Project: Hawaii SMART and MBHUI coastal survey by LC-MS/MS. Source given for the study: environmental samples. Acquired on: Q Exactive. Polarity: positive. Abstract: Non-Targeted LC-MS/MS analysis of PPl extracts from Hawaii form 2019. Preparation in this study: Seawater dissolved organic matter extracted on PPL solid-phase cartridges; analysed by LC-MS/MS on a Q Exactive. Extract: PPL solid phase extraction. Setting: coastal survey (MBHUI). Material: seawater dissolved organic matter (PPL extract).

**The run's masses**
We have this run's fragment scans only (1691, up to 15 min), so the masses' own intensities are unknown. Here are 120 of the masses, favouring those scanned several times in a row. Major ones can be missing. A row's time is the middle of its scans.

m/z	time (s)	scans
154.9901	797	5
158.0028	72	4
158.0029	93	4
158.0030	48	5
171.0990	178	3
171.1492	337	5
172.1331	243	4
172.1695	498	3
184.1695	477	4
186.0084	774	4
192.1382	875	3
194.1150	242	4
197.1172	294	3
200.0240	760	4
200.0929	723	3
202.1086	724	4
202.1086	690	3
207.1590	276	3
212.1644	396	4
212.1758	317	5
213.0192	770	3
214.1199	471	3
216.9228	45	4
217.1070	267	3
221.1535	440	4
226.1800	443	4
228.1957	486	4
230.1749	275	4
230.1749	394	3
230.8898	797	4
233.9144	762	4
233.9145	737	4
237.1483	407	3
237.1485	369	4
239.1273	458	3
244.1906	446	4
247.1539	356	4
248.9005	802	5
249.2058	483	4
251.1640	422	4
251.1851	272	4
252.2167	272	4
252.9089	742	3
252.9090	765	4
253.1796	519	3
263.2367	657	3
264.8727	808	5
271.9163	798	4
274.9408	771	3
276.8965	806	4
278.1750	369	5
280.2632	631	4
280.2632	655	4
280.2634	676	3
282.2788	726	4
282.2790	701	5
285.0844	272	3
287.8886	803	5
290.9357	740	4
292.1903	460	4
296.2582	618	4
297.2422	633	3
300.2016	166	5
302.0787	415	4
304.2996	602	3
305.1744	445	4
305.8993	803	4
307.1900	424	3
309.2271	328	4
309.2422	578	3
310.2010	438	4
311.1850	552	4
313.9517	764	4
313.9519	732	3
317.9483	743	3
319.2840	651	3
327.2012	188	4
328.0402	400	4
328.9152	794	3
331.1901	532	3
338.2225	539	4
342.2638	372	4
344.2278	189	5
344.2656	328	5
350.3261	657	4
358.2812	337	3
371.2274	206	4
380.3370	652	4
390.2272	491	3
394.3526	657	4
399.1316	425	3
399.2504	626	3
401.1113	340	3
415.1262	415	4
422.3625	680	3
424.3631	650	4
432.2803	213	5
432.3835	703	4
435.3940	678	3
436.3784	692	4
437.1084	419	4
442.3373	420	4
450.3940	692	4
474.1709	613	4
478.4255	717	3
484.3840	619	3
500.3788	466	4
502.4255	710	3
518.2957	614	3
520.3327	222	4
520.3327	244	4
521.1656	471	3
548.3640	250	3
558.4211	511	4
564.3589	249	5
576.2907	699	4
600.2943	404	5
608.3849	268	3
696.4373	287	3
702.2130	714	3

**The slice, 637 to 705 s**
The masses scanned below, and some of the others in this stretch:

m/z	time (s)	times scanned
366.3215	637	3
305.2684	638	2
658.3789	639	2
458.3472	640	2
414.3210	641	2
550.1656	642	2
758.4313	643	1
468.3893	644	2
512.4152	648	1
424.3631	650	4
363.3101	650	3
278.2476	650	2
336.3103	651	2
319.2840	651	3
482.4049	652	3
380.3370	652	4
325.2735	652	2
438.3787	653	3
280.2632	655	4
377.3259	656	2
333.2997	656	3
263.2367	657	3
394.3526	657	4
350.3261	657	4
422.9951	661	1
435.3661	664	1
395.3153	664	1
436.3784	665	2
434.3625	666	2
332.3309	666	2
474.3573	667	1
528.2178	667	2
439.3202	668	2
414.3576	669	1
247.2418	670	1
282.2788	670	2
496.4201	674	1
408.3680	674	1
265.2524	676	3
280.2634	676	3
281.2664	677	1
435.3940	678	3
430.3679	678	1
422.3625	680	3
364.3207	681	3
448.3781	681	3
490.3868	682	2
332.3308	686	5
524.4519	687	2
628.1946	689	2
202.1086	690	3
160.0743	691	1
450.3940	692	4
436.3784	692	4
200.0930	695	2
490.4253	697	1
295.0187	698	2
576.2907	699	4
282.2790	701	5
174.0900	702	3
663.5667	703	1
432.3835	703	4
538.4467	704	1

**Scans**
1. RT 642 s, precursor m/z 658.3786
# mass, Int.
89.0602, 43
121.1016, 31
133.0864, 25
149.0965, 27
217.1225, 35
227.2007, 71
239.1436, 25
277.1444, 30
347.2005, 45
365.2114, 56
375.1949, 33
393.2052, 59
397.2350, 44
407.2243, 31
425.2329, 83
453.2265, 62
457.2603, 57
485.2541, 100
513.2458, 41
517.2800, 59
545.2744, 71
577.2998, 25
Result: Fragments with one fitting formula: 149.0965 C10H13O+, 133.0864 C6H13O3+, 121.1016 C9H13+, 89.0602 C4H9O2+. Often a marker: 133.0864 (polyethylene glycol unit), 89.0602 (polyethylene glycol unit); isomers are possible.

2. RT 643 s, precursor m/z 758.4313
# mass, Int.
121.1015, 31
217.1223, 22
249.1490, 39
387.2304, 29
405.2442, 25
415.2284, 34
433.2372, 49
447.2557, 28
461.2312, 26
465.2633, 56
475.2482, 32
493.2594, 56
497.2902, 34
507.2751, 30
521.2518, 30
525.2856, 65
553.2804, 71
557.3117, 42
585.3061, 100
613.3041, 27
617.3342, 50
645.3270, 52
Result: Fragments with one fitting formula: 121.1015 C9H13+.

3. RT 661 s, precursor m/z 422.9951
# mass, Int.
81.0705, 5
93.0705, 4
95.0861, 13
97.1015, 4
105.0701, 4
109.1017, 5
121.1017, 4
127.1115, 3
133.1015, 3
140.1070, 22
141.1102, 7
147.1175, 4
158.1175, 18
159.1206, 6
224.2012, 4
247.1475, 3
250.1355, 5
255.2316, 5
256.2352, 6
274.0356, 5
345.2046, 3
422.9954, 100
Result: Tentative formulas, best first: C14H17BrClN2O6+, score 0.19. Fragments with one fitting formula: 147.1175 C11H15+, 133.1015 C10H13+, 121.1017 C9H13+, 109.1017 C8H13+, 105.0701 C8H9+, 97.1015 C7H13+, 95.0861 C7H11+, 93.0705 C7H9+, 81.0705 C6H9+.

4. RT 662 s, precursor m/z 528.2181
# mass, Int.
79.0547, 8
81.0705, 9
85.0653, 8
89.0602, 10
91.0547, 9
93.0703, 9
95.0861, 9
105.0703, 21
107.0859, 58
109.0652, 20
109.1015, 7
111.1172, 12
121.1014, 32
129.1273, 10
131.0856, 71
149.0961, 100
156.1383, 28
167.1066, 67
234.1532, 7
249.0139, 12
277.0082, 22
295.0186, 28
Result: Tentative formulas, best first: C23H34N3O11+, score 0.43. Fragments with one fitting formula: 131.0856 C10H11+, 121.1014 C9H13+, 111.1172 C8H15+, 109.1015 C8H13+, 109.0652 C7H9O+, 107.0859 C8H11+, 105.0703 C8H9+, 95.0861 C7H11+, 93.0703 C7H9+, 91.0547 C7H7+, 89.0602 C4H9O2+, 85.0653 C5H9O+, 81.0705 C6H9+, 79.0547 C6H7+.

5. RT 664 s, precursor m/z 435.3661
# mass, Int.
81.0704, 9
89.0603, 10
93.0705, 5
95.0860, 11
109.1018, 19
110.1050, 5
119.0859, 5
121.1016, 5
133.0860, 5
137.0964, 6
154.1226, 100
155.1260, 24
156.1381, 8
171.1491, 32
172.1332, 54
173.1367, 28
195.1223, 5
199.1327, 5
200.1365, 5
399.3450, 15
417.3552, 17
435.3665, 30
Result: Fragments with one fitting formula: 137.0964 C9H13O+, 119.0859 C9H11+, 109.1018 C8H13+, 95.0860 C7H11+, 89.0603 C4H9O2+, 81.0704 C6H9+.

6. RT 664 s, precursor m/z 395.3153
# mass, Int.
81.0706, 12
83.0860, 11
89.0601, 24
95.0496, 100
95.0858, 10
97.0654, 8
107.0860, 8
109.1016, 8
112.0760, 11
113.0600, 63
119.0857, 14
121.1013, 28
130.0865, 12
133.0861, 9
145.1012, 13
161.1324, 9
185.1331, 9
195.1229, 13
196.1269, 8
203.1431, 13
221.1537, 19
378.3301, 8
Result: C24H43O4+; most likely C24H42O4 as [M+H]+. No structure assigned.
Peaks:
  81.0706 C6H9+
  83.0860 C6H11+
  95.0496 C6H7O+
  95.0858 C7H11+
  97.0654 C6H9O+
  107.0860 C8H11+
  109.1016 C8H13+
  113.0600 C6H9O2+
  119.0857 C9H11+
  121.1013 C9H13+
  145.1012 C11H13+
  161.1324 C12H17+
  185.1331 C14H17+
  203.1431 C14H19O+
  221.1537 C14H21O2+

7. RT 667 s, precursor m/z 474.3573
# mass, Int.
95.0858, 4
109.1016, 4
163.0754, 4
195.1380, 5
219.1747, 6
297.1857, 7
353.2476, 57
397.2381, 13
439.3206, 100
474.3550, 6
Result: C29H48NO4+; most likely C29H44O4 as [M+NH4]+. No structure assigned.
Peaks:
  95.0858 C7H11+
  109.1016 C8H13+
  163.0754 C10H11O2+
  195.1380 C12H19O2+
  219.1747 C15H23O+
  439.3206 C29H43O3+
  474.3550 precursor

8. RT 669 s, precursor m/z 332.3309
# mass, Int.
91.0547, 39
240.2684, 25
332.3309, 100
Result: Benzyl-dimethyl-tetradecylammonium, CCCCCCCCCCCCCC[N+](C)(C)Cc1ccccc1 or a close isomer (C23H42N, [M]+). Likely class: Benzene and substituted derivatives.
Peaks:
  91.0547 C7H7+
  240.2684 C16H34N+
  332.3309 precursor

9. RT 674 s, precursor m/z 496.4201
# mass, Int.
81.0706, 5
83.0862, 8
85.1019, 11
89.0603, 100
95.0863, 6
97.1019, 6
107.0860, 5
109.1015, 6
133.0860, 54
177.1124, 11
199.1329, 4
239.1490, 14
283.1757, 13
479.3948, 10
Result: [M+NH4]+ of C26H54O7; a weak lead is 3,6,9,12,15,18-Hexaoxadotriacontan-1-ol, CCCCCCCCCCCCCCOCCOCCOCCOCCOCCOCCO or something close to it. Likely class: Organooxygen compounds.
Peaks:
  81.0706 C6H9+
  83.0862 C6H11+
  85.1019 C6H13+
  95.0863 C7H11+
  97.1019 C7H13+
  107.0860 C8H11+
  109.1015 C8H13+
  199.1329 C11H19O3+
  239.1490 C10H23O6+
  283.1757 C12H27O7+
  479.3948 C26H55O7+

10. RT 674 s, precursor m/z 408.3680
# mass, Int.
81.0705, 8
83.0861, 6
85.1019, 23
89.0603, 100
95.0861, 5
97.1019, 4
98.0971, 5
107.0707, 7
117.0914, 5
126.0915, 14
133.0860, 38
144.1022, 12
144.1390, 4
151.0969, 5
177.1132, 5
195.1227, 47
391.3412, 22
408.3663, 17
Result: [M+NH4]+ of C22H46O5; a weak lead is 2-[2-[2-(2-tetradecoxyethoxy)ethoxy]ethoxy]ethanol, CCCCCCCCCCCCCCOCCOCCOCCOCCO or something close to it. Likely class: Organooxygen compounds.
Peaks:
  81.0705 C6H9+
  83.0861 C6H11+
  85.1019 C6H13+
  95.0861 C7H11+
  97.1019 C7H13+
  107.0707 C4H11O3+
  117.0914 C6H13O2+
  151.0969 C6H15O4+
  195.1227 C8H19O5+
  408.3663 precursor

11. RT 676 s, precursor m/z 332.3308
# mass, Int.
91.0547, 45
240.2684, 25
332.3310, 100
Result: Benzyl-dimethyl-tetradecylammonium, CCCCCCCCCCCCCC[N+](C)(C)Cc1ccccc1 or a close isomer (C23H42N, [M]+). Likely class: Benzene and substituted derivatives.
Peaks:
  91.0547 C7H7+
  240.2684 C16H34N+
  332.3310 precursor

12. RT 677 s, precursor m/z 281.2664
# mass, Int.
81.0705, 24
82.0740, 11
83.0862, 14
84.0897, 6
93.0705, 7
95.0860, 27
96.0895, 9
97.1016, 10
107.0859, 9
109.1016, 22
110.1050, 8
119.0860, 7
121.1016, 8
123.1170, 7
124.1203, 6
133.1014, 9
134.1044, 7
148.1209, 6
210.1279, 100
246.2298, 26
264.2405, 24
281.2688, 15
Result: Best ion formula, uncertain: C18H34NO+. The selected precursor is its M+1 isotope peak.

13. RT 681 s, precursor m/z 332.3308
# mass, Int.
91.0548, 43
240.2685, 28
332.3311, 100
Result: Benzyl-dimethyl-tetradecylammonium, CCCCCCCCCCCCCC[N+](C)(C)Cc1ccccc1 or a close isomer (C23H42N, [M]+). Likely class: Benzene and substituted derivatives.
Peaks:
  91.0548 C7H7+
  240.2685 C16H34N+
  332.3311 precursor

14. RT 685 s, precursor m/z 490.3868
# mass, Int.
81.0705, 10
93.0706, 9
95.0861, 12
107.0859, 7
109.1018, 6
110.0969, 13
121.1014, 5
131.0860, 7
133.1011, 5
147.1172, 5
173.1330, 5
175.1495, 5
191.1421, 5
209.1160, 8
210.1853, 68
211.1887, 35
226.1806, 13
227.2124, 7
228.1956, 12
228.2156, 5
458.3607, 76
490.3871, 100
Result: Fragments with one fitting formula: 173.1330 C13H17+, 147.1172 C11H15+, 133.1011 C10H13+, 131.0860 C10H11+, 121.1014 C9H13+, 110.0969 C7H12N+, 109.1018 C8H13+, 107.0859 C8H11+, 95.0861 C7H11+, 93.0706 C7H9+, 81.0705 C6H9+.

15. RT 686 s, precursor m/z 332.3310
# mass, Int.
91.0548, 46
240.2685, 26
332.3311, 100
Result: [M]+ of C23H42N; a weak lead is Benzyl-dimethyl-tetradecylammonium, CCCCCCCCCCCCCC[N+](C)(C)Cc1ccccc1 or something close to it. Likely class: Benzene and substituted derivatives.
Peaks:
  91.0548 C7H7+
  240.2685 C16H34N+
  332.3311 precursor

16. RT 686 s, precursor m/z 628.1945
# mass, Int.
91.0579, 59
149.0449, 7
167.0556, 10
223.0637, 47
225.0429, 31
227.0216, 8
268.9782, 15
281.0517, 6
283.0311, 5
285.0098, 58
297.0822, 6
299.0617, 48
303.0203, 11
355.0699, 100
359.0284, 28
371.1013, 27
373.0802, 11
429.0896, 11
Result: Reads as siloxane background ion.

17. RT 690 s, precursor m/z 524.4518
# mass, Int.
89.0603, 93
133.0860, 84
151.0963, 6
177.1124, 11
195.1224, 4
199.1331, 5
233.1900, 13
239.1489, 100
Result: C28H62NO7+; most likely C28H58O7 as [M+NH4]+. No structure assigned.
Structure candidates for C28H58O7 [M+NH4]+, most likely first:
  CCCCCCCCCCCCCCCCOCCOCCOCCOCCOCCOCCO: 0.24
  CCCCCCCCCCCCCCCCC(O)COCCOCCOCCOCCOCCO (in silico): 0.03
  something else: 0.73
Peaks:
  151.0963 C6H15O4+
  195.1224 C8H19O5+
  199.1331 C11H19O3+
  233.1900 C16H25O+
  239.1489 C10H23O6+

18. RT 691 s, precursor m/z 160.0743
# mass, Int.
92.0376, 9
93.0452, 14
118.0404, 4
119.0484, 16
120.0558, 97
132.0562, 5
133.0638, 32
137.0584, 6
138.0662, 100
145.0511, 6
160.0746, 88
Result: Neutral losses: HCN to 133.0638. Fragments with one fitting formula: 145.0511 C7H5N4+, 120.0558 C6H6N3+, 93.0452 C5H5N2+.

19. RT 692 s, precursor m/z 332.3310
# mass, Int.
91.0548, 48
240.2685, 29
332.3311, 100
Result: Benzyl-dimethyl-tetradecylammonium, CCCCCCCCCCCCCC[N+](C)(C)Cc1ccccc1 or a close isomer (C23H42N, [M]+). Likely class: Benzene and substituted derivatives.
Peaks:
  91.0548 C7H7+
  240.2685 C16H34N+
  332.3311 precursor

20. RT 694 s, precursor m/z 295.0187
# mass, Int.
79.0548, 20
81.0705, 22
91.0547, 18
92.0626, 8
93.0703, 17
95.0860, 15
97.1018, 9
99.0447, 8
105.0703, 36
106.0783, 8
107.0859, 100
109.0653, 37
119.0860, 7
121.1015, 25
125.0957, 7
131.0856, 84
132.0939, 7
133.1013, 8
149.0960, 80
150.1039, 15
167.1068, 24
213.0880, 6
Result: Fragments with one fitting formula: 93.0703 C7H9+, 91.0547 C7H7+, 81.0705 C6H9+, 79.0548 C6H7+. Often a marker: 91.0547 (benzyl or tropylium); isomers are possible.

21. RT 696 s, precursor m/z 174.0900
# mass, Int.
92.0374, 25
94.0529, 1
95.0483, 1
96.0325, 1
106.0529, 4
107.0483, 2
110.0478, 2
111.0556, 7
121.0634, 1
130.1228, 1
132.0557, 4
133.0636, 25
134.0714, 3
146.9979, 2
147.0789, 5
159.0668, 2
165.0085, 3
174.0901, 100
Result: Neutral losses: HCN to 147.0789. Fragments with one fitting formula: 159.0668 C8H7N4+, 134.0714 C7H8N3+, 132.0557 C7H6N3+.

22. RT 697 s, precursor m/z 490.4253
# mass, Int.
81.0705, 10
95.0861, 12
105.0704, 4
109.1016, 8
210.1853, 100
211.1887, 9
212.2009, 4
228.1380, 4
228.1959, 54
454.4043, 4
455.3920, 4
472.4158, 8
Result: A weak lead: Cer 31:4;O2, C31H55NO3, [M+H]+.
Peaks:
  81.0705 C6H9+
  95.0861 C7H11+
  105.0704 C8H9+
  109.1016 C8H13+
  210.1853 C13H24NO+
  212.2009 C13H26NO+
  228.1380 C15H18NO+
  228.1959 C13H26NO2+
  454.4043 C31H52NO+
  472.4158 C31H54NO2+

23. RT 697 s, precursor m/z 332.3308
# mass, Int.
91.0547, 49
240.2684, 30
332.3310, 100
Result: Benzyl-dimethyl-tetradecylammonium, CCCCCCCCCCCCCC[N+](C)(C)Cc1ccccc1 or a close isomer (C23H42N, [M]+). Likely class: Benzene and substituted derivatives.
Peaks:
  91.0547 C7H7+
  240.2684 C16H34N+
  332.3310 precursor

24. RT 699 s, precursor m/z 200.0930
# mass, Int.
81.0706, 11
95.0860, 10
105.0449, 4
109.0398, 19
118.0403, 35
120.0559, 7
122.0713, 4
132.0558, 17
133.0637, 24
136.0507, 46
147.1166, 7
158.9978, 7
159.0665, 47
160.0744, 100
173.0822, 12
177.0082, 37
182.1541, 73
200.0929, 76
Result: The ion is C10H10N5+. A better scan would help confirm this.
Peaks:
  105.0449 C6H5N2+
  118.0403 C6H4N3+
  120.0559 C6H6N3+
  122.0713 C6H8N3+
  132.0558 C7H6N3+
  133.0637 C7H7N3+•
  159.0665 C8H7N4+
  160.0744 C8H8N4+•
  173.0822 C9H9N4+
  200.0929 precursor

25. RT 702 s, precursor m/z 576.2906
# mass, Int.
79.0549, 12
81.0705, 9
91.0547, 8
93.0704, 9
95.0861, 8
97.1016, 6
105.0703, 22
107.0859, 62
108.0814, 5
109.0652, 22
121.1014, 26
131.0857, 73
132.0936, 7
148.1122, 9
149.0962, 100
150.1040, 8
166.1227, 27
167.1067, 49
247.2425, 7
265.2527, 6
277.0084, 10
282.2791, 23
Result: Tentative formulas, best first: C29H42N3O9+, score 0.24; C27H47NO10P+, score 0.10. Fragments with one fitting formula: 148.1122 C10H14N+, 131.0857 C10H11+, 121.1014 C9H13+, 109.0652 C7H9O+, 108.0814 C7H10N+, 107.0859 C8H11+, 105.0703 C8H9+, 97.1016 C7H13+, 95.0861 C7H11+, 93.0704 C7H9+, 91.0547 C7H7+, 81.0705 C6H9+, 79.0549 C6H7+.

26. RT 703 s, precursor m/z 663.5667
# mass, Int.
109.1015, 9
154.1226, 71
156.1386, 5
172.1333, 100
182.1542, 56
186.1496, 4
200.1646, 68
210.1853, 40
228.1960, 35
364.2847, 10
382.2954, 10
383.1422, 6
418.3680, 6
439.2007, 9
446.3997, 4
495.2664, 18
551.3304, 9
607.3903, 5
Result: Tentative formulas, best first: C40H75N2O5+, score 0.64. Assuming C40H75N2O5+: fragments: 446.3997 C29H52NO2+, 418.3680 C27H48NO2+, 382.2954 C22H40NO4+, 364.2847 C22H38NO3+, 228.1960 C13H26NO2+, 210.1853 C13H24NO+, 200.1646 C11H22NO2+, 186.1496 C10H20NO2+, 182.1542 C11H20NO+, 172.1333 C9H18NO2+, 156.1386 C9H18NO+, 154.1226 C9H16NO+, 109.1015 C8H13+.

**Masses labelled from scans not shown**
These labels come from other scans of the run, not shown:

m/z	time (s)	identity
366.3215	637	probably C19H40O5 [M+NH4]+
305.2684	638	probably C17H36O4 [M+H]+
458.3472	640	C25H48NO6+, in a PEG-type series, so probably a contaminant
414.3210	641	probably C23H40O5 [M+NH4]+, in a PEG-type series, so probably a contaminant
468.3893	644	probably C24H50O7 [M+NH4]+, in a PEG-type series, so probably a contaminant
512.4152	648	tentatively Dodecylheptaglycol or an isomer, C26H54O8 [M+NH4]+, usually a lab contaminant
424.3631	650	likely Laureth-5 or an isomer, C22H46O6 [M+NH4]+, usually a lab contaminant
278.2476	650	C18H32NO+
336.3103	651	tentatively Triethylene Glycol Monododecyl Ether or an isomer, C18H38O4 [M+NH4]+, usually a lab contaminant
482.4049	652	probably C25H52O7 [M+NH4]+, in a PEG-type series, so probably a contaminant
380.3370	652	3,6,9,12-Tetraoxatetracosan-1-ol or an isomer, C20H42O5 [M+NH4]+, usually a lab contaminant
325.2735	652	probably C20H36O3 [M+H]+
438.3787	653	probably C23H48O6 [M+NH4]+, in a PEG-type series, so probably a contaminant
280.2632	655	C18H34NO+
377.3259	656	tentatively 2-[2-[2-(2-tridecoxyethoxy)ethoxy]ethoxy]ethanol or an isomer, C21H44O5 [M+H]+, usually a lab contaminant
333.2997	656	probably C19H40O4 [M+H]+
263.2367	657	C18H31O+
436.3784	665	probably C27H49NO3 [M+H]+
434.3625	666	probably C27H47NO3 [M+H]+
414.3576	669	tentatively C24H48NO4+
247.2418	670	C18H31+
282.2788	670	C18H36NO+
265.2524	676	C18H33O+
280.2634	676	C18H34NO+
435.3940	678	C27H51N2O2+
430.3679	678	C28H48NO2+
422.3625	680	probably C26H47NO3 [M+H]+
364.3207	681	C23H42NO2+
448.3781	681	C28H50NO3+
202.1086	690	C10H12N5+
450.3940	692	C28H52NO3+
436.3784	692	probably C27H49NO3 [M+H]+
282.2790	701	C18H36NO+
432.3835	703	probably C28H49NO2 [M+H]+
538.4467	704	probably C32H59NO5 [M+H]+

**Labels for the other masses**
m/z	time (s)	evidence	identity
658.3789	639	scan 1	unknown
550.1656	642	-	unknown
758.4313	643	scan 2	unknown
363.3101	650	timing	probably [M+H]+ of the molecule that gives 380.3370 (3,6,9,12-Tetraoxatetracosan-1-ol or an isomer), usually a lab contaminant
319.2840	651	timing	probably [M+H]+ of the molecule that gives 336.3103 (tentatively Triethylene Glycol Monododecyl Ether or an isomer), usually a lab contaminant
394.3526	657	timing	probably [M+NH4]+ of the molecule that gives 377.3259 (C21H44O5), usually a lab contaminant
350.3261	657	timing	probably [M+NH4]+ of the molecule that gives 333.2997 (C19H40O4)
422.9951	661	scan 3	unknown
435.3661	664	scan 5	unknown
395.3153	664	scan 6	probably C24H42O4 [M+H]+
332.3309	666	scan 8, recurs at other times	Benzyl-dimethyl-tetradecylammonium or an isomer, C23H42N [M]+, usually a lab contaminant (perhaps background, or a peak's tail)
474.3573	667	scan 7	probably C29H44O4 [M+NH4]+
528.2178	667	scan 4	unknown
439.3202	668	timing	probably [M+H-H2O]+ of the molecule that gives 474.3573 (C29H44O4)
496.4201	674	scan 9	tentatively 3,6,9,12,15,18-Hexaoxadotriacontan-1-ol or an isomer, C26H54O7 [M+NH4]+, usually a lab contaminant
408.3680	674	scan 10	tentatively 2-[2-[2-(2-tetradecoxyethoxy)ethoxy]ethoxy]ethanol or an isomer, C22H46O5 [M+NH4]+, usually a lab contaminant
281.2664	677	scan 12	perhaps an isotope peak of C18H34NO+
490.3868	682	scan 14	unknown
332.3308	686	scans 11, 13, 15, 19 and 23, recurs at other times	Benzyl-dimethyl-tetradecylammonium or an isomer, C23H42N [M]+, usually a lab contaminant (perhaps background, or a peak's tail)
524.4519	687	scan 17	probably C28H58O7 [M+NH4]+
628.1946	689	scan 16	probably a siloxane background ion
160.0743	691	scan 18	unknown
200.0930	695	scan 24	probably C10H10N5+
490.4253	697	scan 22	tentatively Cer 31:4;O2, C31H55NO3 [M+H]+
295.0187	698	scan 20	unknown
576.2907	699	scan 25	unknown
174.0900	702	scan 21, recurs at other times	unknown (perhaps background, or a peak's tail)
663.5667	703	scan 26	unknown

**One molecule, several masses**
- At 651 s, 2 masses probably come from one molecule, tentatively Triethylene Glycol Monododecyl Ether or an isomer (C18H38O4), usually a lab contaminant: 336.3103 [M+NH4]+ and 319.2840 [M+H]+.
- At 652 s, 2 masses probably come from one molecule, 3,6,9,12-Tetraoxatetracosan-1-ol or an isomer (C20H42O5), usually a lab contaminant: 380.3370 [M+NH4]+ and 363.3101 [M+H]+.
- At 656 s, 2 masses probably come from one molecule, tentatively 2-[2-[2-(2-tridecoxyethoxy)ethoxy]ethoxy]ethanol or an isomer (C21H44O5), usually a lab contaminant: 377.3259 [M+H]+ and 394.3526 [M+NH4]+.
- At 656 s, 2 masses probably come from one molecule, C19H40O4: 333.2997 [M+H]+ and 350.3261 [M+NH4]+.
- At 667 s, 2 masses probably come from one molecule, C29H44O4: 474.3573 [M+NH4]+ and 439.3202 [M+H-H2O]+.